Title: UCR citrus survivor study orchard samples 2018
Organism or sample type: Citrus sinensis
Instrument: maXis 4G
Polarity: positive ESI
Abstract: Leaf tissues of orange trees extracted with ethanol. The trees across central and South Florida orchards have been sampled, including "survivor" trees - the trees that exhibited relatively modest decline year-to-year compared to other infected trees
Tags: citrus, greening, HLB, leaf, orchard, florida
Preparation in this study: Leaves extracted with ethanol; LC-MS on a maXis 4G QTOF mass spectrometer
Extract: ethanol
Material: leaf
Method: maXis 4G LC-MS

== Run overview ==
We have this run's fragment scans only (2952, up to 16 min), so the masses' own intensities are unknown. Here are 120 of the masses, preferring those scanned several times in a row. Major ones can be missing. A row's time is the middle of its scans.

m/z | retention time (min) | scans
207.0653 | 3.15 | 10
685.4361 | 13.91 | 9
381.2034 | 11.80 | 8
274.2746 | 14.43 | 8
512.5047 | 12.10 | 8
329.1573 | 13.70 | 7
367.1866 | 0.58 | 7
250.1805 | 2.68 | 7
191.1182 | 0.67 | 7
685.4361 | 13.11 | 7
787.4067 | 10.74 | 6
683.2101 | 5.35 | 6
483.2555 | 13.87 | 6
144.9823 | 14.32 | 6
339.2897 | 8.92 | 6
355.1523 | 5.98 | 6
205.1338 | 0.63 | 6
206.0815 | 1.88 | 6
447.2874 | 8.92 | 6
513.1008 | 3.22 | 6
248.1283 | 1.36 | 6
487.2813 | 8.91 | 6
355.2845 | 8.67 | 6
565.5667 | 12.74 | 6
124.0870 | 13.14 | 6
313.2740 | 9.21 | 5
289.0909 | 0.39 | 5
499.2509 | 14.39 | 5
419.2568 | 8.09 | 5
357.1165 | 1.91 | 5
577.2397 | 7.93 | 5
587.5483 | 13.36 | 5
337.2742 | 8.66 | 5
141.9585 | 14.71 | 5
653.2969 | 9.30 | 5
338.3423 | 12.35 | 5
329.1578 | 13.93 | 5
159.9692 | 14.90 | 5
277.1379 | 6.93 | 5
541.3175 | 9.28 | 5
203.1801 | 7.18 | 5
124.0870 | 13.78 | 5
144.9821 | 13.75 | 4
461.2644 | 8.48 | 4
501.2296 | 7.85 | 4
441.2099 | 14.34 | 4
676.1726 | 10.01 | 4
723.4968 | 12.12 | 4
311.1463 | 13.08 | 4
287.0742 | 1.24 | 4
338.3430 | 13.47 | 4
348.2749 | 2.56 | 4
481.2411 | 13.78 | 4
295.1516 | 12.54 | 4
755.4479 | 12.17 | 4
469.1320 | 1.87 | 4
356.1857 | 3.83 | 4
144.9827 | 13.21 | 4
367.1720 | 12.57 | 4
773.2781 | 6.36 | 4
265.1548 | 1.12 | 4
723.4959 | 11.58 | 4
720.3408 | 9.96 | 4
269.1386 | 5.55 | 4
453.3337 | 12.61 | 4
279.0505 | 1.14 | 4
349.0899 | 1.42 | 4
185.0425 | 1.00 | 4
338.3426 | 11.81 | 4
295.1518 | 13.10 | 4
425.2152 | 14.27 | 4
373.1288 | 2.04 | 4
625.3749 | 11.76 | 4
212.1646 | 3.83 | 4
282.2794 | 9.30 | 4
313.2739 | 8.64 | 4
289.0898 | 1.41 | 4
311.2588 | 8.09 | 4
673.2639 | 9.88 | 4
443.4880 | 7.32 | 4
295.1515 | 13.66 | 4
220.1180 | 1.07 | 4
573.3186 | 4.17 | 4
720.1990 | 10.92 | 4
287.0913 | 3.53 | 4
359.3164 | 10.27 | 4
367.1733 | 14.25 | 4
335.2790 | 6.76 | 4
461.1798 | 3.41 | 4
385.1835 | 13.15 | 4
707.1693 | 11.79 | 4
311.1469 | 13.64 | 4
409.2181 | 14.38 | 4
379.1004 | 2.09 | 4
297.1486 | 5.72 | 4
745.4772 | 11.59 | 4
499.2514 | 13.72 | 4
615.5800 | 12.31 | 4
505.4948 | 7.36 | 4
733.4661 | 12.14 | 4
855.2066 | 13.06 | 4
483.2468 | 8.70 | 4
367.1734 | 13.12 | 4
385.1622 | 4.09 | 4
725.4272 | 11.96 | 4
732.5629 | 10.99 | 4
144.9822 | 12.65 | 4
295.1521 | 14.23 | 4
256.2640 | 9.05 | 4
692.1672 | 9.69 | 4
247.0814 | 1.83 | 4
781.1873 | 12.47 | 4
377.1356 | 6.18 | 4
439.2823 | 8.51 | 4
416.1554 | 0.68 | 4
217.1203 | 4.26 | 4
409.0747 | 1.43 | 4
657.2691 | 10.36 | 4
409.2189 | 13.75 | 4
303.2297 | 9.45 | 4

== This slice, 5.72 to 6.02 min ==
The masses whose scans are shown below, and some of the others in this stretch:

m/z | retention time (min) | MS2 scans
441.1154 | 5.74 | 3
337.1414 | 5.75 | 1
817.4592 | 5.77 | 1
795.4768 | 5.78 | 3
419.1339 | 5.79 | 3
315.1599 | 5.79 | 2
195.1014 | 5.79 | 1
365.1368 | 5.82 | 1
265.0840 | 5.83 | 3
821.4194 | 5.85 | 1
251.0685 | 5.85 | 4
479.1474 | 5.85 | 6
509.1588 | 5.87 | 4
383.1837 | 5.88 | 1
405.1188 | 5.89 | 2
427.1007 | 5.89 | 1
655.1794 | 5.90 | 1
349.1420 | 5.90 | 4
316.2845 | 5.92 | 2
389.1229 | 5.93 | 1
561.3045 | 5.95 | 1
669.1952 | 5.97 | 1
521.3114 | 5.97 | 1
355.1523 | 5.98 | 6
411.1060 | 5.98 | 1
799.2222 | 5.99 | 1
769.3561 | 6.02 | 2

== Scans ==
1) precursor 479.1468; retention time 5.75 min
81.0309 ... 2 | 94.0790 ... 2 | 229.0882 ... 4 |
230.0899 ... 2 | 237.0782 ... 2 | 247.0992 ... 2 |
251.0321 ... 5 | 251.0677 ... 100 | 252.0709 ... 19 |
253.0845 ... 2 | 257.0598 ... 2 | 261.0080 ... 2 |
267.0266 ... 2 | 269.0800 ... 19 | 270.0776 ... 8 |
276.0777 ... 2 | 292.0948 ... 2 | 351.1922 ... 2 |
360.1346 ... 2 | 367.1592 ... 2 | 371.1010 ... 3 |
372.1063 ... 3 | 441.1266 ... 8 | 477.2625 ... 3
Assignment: The ion is C28H24NaO6+. Estimated probability 0.99.
Peaks:
  251.0321 C13H8NaO4+
  251.0677 C14H12NaO3+
  269.0800 C16H13O4+

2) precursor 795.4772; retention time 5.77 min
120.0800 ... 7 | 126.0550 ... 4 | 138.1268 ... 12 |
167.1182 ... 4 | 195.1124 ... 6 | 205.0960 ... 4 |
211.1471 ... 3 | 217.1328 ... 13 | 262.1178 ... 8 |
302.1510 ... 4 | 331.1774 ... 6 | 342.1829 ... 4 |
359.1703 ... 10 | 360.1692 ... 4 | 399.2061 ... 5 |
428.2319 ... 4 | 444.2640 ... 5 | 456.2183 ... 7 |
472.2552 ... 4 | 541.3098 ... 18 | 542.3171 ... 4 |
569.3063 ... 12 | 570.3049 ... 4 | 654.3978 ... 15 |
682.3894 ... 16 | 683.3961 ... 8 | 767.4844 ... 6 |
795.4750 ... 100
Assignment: [M+H]+ of C41H62N8O8; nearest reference CC(C)CC1NC(=O)CNC(=O)CNC(=O)C(Cc2ccccc2)NC(=O)C2CCCN2C(=O)C2CCCN2C(=O)C(CC(C)C)NC(=O)C(CC(C)C)NC1=O, or a close isomer.
Peaks:
  120.0800 C8H10N+
  126.0550 C6H8NO2+
  138.1268 C9H16N+
  195.1124 C10H15N2O2+
  211.1471 C16H19+
  217.1328 C13H17N2O+
  399.2061 C26H27N2O2+
  428.2319 C27H30N3O2+
  444.2640 C28H34N3O2+
  472.2552 C24H34N5O5+
  542.3171 C25H44N5O8+
  682.3894 C35H52N7O7+
  683.3961 C35H53N7O7+•
  767.4844 C40H63N8O7+
  795.4750 C41H63N8O8+ precursor

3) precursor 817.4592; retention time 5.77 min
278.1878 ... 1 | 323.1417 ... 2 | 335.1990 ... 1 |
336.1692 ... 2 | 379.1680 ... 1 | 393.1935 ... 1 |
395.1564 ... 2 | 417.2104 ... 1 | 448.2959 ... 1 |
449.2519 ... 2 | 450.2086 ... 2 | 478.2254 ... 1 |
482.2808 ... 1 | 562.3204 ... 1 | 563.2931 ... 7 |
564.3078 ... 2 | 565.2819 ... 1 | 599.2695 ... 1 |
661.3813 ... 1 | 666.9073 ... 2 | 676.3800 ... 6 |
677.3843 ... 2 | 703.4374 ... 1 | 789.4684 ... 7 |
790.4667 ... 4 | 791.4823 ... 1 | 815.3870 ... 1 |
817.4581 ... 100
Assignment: Appears at about the same time as scan 2, and the two masses fit one molecule, C41H62N8O8, as [M+H]+ there and [M+Na]+ here. The ion is then C41H62N8NaO8+.
Peaks:
  278.1878 C18H25NNa+
  817.4581 C41H62N8NaO8+ precursor

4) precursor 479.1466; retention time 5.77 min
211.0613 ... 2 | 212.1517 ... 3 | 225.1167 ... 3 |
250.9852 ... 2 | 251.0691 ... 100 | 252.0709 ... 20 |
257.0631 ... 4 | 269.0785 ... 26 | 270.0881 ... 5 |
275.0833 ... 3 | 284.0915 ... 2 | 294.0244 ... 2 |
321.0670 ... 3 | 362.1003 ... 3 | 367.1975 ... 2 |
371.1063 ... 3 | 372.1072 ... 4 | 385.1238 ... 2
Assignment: The ion is C28H24NaO6+. Estimated probability 0.99. Likely class: Coumarins and derivatives.
Peaks:
  251.0691 C16H11O3+
  269.0785 C14H14NaO4+

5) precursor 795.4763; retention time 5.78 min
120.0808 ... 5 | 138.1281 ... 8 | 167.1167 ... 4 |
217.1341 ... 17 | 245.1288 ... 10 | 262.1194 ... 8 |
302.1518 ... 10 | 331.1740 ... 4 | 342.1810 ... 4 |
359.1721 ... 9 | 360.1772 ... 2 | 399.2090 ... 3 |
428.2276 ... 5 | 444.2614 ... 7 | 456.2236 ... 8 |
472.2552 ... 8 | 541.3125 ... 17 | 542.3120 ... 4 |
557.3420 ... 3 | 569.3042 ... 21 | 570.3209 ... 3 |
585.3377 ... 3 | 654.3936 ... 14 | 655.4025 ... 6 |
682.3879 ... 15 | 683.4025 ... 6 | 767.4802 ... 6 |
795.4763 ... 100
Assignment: [M+H]+ of C41H62N8O8; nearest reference CC(C)CC1NC(=O)CNC(=O)CNC(=O)C(Cc2ccccc2)NC(=O)C2CCCN2C(=O)C2CCCN2C(=O)C(CC(C)C)NC(=O)C(CC(C)C)NC1=O, or a close isomer.
Peaks:
  120.0808 C8H10N+
  138.1281 C9H16N+
  217.1341 C13H17N2O+
  342.1810 C19H24N3O3+
  456.2236 C23H30N5O5+
  472.2552 C24H34N5O5+
  541.3125 C28H41N6O5+
  569.3042 C24H41N8O8+
  654.3936 C34H52N7O6+
  655.4025 C34H53N7O6+•
  767.4802 C40H63N8O7+
  795.4763 C41H63N8O8+ precursor

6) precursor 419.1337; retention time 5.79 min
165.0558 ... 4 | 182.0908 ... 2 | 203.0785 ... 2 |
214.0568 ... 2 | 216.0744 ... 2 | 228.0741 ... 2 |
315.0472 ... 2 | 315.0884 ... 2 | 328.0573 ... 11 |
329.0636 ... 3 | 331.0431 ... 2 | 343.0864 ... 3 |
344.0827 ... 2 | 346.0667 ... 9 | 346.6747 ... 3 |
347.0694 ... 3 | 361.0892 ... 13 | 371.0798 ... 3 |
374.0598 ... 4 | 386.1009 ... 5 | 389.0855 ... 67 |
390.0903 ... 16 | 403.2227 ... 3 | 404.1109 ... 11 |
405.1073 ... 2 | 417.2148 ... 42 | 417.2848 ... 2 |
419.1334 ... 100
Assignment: Tentatively COc1ccc(-c2oc3c(OC)c(OC)c(OC)c(O)c3c(=O)c2OC)cc1OC or a related isomer (C21H22O9, [M+H]+). Estimated probability 0.55. Likely class: Flavonoids.
Peaks:
  328.0573 C17H12O7+•
  346.0667 C17H14O8+•
  389.0855 C19H17O9+
  404.1109 C20H20O9+•
  419.1334 C21H23O9+ precursor
Structure candidates for C21H22O9 [M+H]+, most likely first:
  0.17 COc1ccc(-c2oc3c(OC)c(OC)c(OC)c(O)c3c(=O)c2OC)cc1OC
  0.05 Natsudaidain, COc1ccc(-c2oc3c(OC)c(OC)c(OC)c(OC)c3c(=O)c2O)cc1OC
  0.78 none of these

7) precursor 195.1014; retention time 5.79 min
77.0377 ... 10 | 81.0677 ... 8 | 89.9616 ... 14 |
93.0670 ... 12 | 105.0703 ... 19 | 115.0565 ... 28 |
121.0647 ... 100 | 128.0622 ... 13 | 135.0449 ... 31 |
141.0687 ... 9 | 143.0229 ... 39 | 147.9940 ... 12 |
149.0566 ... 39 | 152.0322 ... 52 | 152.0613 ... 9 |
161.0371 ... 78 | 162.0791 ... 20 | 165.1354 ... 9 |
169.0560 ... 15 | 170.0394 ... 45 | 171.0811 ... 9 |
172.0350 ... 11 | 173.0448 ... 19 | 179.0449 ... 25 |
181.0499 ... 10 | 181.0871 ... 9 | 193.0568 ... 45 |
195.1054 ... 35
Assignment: The ion is C11H15O3+. This scan alone may not settle the call. Much of the strong signal is not assigned to this ion.

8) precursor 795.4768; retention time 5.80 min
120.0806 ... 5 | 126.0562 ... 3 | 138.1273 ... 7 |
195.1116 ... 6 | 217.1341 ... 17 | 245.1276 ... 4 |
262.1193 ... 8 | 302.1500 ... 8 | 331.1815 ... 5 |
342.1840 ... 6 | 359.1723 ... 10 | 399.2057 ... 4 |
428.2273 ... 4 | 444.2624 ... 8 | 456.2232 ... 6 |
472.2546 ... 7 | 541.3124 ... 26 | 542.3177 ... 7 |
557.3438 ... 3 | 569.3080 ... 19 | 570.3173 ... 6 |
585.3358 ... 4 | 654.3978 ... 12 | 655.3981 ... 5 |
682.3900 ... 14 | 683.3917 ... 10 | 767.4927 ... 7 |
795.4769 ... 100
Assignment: Level 3: C41H62N8O8 | [M+H]+ | CC(C)CC1NC(=O)CNC(=O)CNC(=O)C(Cc2ccccc2)NC(=O)C2CCCN2C(=O)C2CCCN2C(=O)C(CC(C)C)NC(=O)C(CC(C)C)NC1=O or isomer.
Peaks:
  120.0806 C8H10N+
  138.1273 C9H16N+
  195.1116 C8H13N5O+•
  217.1341 C13H17N2O+
  302.1500 C16H20N3O3+
  342.1840 C24H24NO+
  399.2057 C26H27N2O2+
  456.2232 C23H30N5O5+
  472.2546 C24H34N5O5+
  541.3124 C28H41N6O5+
  557.3438 C29H45N6O5+
  585.3358 C25H45N8O8+
  682.3900 C35H52N7O7+
  683.3917 C39H51N6O5+
  795.4769 C41H63N8O8+ precursor

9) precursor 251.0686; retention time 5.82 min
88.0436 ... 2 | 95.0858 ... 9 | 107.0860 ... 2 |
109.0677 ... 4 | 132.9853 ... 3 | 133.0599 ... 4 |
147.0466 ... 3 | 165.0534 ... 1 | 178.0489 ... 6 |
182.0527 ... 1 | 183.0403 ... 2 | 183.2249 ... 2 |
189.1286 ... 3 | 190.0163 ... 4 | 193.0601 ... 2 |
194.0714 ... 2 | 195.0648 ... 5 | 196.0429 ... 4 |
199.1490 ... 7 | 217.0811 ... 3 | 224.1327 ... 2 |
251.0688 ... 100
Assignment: The ion is C14H12NaO3+. Another ion of the same compound would help confirm this.

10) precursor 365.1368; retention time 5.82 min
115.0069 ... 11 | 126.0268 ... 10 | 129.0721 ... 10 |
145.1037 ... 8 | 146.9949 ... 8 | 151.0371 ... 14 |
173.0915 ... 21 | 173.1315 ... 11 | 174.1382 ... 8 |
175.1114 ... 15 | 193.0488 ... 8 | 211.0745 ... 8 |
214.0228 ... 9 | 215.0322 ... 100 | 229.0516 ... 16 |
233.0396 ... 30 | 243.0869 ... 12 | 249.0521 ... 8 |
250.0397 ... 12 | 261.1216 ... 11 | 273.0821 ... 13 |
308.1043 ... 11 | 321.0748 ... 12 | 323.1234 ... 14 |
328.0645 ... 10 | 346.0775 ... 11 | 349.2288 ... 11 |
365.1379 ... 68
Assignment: Low-mass fragments fit 173.1315 C13H17+, 173.0915 C7H13N2O3+. No confident formula. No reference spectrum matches.

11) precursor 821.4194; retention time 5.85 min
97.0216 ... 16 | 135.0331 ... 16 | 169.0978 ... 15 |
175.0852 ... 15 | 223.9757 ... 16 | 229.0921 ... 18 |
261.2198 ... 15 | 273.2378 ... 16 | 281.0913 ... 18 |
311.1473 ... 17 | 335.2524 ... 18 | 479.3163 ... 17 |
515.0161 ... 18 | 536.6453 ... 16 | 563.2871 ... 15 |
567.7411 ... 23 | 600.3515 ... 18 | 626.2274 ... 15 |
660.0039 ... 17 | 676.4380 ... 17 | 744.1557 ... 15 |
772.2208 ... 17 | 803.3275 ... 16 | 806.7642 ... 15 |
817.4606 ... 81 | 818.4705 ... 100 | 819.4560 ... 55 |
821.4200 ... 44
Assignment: Ion formula probably C39H65O18+. This scan alone may not settle the call. Much of the strong signal is not assigned to this ion.

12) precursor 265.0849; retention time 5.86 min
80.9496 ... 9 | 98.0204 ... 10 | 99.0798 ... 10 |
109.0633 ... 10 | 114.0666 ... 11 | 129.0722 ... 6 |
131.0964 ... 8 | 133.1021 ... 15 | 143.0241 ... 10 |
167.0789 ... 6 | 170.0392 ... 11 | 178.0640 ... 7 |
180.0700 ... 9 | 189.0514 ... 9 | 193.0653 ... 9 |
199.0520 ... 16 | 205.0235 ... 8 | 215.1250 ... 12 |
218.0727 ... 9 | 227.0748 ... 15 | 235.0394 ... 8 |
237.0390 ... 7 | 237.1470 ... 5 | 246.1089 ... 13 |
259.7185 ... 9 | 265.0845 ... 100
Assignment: Ion formula probably C15H14NaO3+. Another ion of the same compound would help confirm this.

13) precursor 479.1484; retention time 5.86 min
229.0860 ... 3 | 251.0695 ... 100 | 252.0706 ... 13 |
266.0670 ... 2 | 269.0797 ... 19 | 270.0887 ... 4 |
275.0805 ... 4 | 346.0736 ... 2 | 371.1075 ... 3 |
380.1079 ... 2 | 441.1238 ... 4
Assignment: The ion is C28H24NaO6+. Estimated probability 0.99. Likely class: Coumarins and derivatives.
Peaks:
  251.0695 C16H11O3+
  269.0797 C16H13O4+

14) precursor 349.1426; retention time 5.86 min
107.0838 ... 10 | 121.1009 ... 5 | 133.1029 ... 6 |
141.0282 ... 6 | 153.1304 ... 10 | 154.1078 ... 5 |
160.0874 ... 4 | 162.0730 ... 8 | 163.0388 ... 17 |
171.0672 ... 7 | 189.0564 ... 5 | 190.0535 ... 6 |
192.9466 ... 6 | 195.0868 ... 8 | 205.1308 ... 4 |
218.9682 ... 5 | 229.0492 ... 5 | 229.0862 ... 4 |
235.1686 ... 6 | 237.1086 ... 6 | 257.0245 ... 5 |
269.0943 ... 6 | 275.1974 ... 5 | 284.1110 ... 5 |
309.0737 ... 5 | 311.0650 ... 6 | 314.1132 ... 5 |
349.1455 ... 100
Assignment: Low-mass fragments fit 154.1078 C6H12N5+, 121.1009 C9H13+. No confident formula. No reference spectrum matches.

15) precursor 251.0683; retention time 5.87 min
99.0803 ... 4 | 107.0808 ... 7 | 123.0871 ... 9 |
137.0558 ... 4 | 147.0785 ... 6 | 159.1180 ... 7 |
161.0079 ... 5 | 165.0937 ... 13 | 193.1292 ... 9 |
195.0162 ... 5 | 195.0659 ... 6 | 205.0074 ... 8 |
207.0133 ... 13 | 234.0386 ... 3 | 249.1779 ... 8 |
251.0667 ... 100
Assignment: The ion is C14H12NaO3+. Another ion of the same compound would help confirm this.

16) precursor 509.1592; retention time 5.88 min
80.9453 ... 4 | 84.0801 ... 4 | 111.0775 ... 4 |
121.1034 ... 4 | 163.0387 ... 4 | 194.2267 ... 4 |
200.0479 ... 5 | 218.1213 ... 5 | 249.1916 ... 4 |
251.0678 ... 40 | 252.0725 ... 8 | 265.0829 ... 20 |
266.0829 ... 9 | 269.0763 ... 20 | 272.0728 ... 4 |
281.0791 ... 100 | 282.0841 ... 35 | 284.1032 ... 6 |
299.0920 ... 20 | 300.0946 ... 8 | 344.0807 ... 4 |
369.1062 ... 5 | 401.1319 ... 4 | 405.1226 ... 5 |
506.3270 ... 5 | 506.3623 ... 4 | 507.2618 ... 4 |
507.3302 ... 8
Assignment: Ion formula probably C29H26NaO7+. This scan alone may not settle the call. Estimated probability 0.60.
Peaks:
  163.0387 C9H7O3+
  251.0678 C14H12NaO3+
  265.0829 C15H14NaO3+
  281.0791 C15H14NaO4+
  299.0920 C17H15O5+

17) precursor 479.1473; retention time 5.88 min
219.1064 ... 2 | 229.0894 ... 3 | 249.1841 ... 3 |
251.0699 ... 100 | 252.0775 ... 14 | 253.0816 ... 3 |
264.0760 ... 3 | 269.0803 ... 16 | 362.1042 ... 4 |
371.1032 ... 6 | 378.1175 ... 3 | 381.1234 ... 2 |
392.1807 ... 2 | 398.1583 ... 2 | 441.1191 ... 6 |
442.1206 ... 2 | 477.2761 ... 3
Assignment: The ion is C28H24NaO6+. Estimated probability 0.99. Likely class: Coumarins and derivatives.
Peaks:
  251.0699 C16H11O3+
  252.0775 C16H12O3+•
  269.0803 C16H13O4+
  371.1032 C25H16NaO2+

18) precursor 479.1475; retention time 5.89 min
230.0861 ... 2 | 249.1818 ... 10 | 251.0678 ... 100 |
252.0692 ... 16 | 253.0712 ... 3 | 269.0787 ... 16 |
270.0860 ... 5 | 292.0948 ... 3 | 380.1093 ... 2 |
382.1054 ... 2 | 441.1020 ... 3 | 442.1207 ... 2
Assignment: The ion is C28H24NaO6+. Estimated probability 0.99. Likely class: Coumarins and derivatives.
Peaks:
  251.0678 C14H12NaO3+
  269.0787 C14H14NaO4+

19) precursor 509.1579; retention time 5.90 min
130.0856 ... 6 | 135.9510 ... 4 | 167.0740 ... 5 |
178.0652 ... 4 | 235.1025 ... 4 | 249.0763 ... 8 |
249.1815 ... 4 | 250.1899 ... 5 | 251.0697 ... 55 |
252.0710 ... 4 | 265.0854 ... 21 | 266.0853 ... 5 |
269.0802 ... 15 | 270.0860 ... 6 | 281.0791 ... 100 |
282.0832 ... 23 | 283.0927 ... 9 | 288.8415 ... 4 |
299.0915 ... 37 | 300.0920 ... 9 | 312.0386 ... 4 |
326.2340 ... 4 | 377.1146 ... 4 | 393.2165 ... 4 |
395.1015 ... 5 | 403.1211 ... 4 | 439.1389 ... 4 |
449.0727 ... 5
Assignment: Reads as metal adduct ion. Estimated probability 0.57.

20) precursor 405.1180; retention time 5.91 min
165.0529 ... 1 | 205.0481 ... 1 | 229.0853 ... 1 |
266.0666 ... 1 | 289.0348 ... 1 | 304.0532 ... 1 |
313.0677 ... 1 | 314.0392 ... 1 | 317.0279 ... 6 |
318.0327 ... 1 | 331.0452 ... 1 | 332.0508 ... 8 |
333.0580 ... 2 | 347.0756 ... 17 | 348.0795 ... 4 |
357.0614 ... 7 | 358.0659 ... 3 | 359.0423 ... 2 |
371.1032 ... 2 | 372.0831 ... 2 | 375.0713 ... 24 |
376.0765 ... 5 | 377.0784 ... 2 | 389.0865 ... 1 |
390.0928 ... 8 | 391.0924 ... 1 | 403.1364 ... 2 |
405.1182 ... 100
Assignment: Likely formula C20H20O9 ([M+H]+, ion C20H21O9+). Estimated probability 0.98. Likely class: Flavonoids.
Peaks:
  229.0853 C14H13O3+
  289.0348 C14H9O7+
  317.0279 C15H9O8+
  331.0452 C16H11O8+
  332.0508 C16H12O8+•
  347.0756 C17H15O8+
  357.0614 C18H13O8+
  375.0713 C18H15O9+
  389.0865 C19H17O9+
  390.0928 C19H18O9+•
  405.1182 C20H21O9+ precursor
Structure candidates for C20H20O9 [M+H]+, most likely first:
  0.16 COc1ccc(-c2oc3c(OC)c(OC)c(O)c(O)c3c(=O)c2OC)cc1OC
  0.11 5,7-Dihydroxy-3,6,8,3',4'-pentamethoxyflavone, COc1ccc(-c2oc3c(OC)c(O)c(OC)c(O)c3c(=O)c2OC)cc1OC
  0.04 3,5-dihydroxy-6,7,8,3',4'-pentamethoxyflavone, COc1ccc(-c2oc3c(OC)c(OC)c(OC)c(O)c3c(=O)c2O)cc1OC
  0.69 none of these

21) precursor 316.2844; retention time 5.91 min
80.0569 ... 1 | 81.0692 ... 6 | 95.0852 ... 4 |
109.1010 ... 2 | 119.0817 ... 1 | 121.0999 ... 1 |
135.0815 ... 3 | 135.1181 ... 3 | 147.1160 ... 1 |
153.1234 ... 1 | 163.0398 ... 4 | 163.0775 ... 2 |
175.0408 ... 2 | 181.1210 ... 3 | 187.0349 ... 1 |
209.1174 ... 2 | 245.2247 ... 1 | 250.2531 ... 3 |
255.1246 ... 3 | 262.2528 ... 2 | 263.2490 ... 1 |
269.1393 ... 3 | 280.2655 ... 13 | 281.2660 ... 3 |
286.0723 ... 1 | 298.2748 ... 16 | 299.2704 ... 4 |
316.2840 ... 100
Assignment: The ion is C18H38NO3+.

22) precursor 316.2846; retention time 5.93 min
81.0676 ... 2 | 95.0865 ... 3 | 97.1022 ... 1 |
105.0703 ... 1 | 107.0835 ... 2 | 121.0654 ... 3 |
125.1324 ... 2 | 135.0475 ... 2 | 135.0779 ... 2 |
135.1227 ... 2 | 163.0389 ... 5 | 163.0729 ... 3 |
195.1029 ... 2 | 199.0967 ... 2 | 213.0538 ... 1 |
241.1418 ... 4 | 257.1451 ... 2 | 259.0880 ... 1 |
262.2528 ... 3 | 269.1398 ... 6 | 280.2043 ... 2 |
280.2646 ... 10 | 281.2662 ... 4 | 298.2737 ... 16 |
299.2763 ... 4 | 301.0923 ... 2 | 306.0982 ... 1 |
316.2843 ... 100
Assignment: The ion is C18H38NO3+.

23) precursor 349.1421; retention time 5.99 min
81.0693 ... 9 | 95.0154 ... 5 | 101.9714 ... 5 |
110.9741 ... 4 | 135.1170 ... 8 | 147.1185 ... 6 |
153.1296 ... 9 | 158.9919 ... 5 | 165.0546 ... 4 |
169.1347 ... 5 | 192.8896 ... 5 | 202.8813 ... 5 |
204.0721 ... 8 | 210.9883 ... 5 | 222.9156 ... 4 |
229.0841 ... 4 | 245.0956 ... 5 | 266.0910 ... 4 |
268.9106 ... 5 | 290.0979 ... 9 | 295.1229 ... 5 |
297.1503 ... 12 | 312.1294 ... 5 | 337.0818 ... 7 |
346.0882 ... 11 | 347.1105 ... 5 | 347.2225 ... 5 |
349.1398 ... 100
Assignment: Ion formula probably C20H22NaO4+. Another ion of the same compound would help confirm this.

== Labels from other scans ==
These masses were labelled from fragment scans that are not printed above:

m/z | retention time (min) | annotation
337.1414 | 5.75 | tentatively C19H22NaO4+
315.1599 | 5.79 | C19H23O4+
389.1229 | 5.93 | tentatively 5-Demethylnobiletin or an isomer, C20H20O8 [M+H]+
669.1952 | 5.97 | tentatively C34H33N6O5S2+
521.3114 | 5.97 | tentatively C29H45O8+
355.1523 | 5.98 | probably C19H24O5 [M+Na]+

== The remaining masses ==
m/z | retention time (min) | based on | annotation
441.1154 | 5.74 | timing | probably [M+Na]+ of the molecule that gives 419.1339 (C21H22O9)
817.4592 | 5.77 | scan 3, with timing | probably [M+Na]+ of the molecule that gives 795.4768 (C41H62N8O8)
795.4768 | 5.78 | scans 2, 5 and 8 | tentatively CC(C)CC1NC(=O)CNC(=O)CNC(=O)C(Cc2ccccc2)NC(=O)C2CCCN2C(=O)C2CCCN2C(=O)C(CC(C)C)NC(=O)C(CC(C)C)NC1=O or an isomer, C41H62N8O8 [M+H]+
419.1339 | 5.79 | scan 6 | tentatively COc1ccc(-c2oc3c(OC)c(OC)c(OC)c(O)c3c(=O)c2OC)cc1OC or an isomer, C21H22O9 [M+H]+
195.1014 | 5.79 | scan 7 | probably C11H15O3+ (the spectrum may be mixed)
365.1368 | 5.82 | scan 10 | not assigned
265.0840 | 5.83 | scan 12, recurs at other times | tentatively C15H14NaO3+ (perhaps background, or a peak's tail)
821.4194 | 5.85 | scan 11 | tentatively C39H65O18+ (the spectrum may be mixed)
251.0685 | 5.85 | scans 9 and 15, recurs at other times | probably C14H12NaO3+ (perhaps background, or a peak's tail)
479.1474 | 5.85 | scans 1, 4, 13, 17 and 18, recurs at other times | C28H24NaO6+ (perhaps background, or a peak's tail)
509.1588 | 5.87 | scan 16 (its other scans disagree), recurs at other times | tentatively C29H26NaO7+ (perhaps background, or a peak's tail)
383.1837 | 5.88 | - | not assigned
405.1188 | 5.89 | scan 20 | probably C20H20O9 [M+H]+
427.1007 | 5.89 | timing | probably [M+Na]+ of the molecule that gives 405.1188 (C20H20O9)
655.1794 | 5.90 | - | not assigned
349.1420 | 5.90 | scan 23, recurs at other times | tentatively C20H22NaO4+ (perhaps background, or a peak's tail)
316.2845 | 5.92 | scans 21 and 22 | probably C18H38NO3+
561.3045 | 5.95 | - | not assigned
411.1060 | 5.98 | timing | probably [M+Na]+ of the molecule that gives 389.1229 (tentatively 5-Demethylnobiletin or an isomer)
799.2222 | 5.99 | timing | probably [2M+Na]+ of the molecule that gives 389.1229 (tentatively 5-Demethylnobiletin or an isomer)
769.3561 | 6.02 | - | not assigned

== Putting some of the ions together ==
- At 5.78 min, 2 masses probably come from one molecule, tentatively CC(C)CC1NC(=O)CNC(=O)CNC(=O)C(Cc2ccccc2)NC(=O)C2CCCN2C(=O)C2CCCN2C(=O)C(CC(C)C)NC(=O)C(CC(C)C)NC1=O or an isomer (C41H62N8O8): 795.4768 [M+H]+ and 817.4592 [M+Na]+.
- At 5.79 min, 2 masses probably come from one molecule, tentatively COc1ccc(-c2oc3c(OC)c(OC)c(OC)c(O)c3c(=O)c2OC)cc1OC or an isomer (C21H22O9): 419.1339 [M+H]+ and 441.1154 [M+Na]+.
- At 5.89 min, 2 masses probably come from one molecule, C20H20O9: 405.1188 [M+H]+ and 427.1007 [M+Na]+.
- At 5.93 min, 3 masses probably come from one molecule, tentatively 5-Demethylnobiletin or an isomer (C20H20O8): 389.1229 [M+H]+, 411.1060 [M+Na]+ and 799.2222 [2M+Na]+.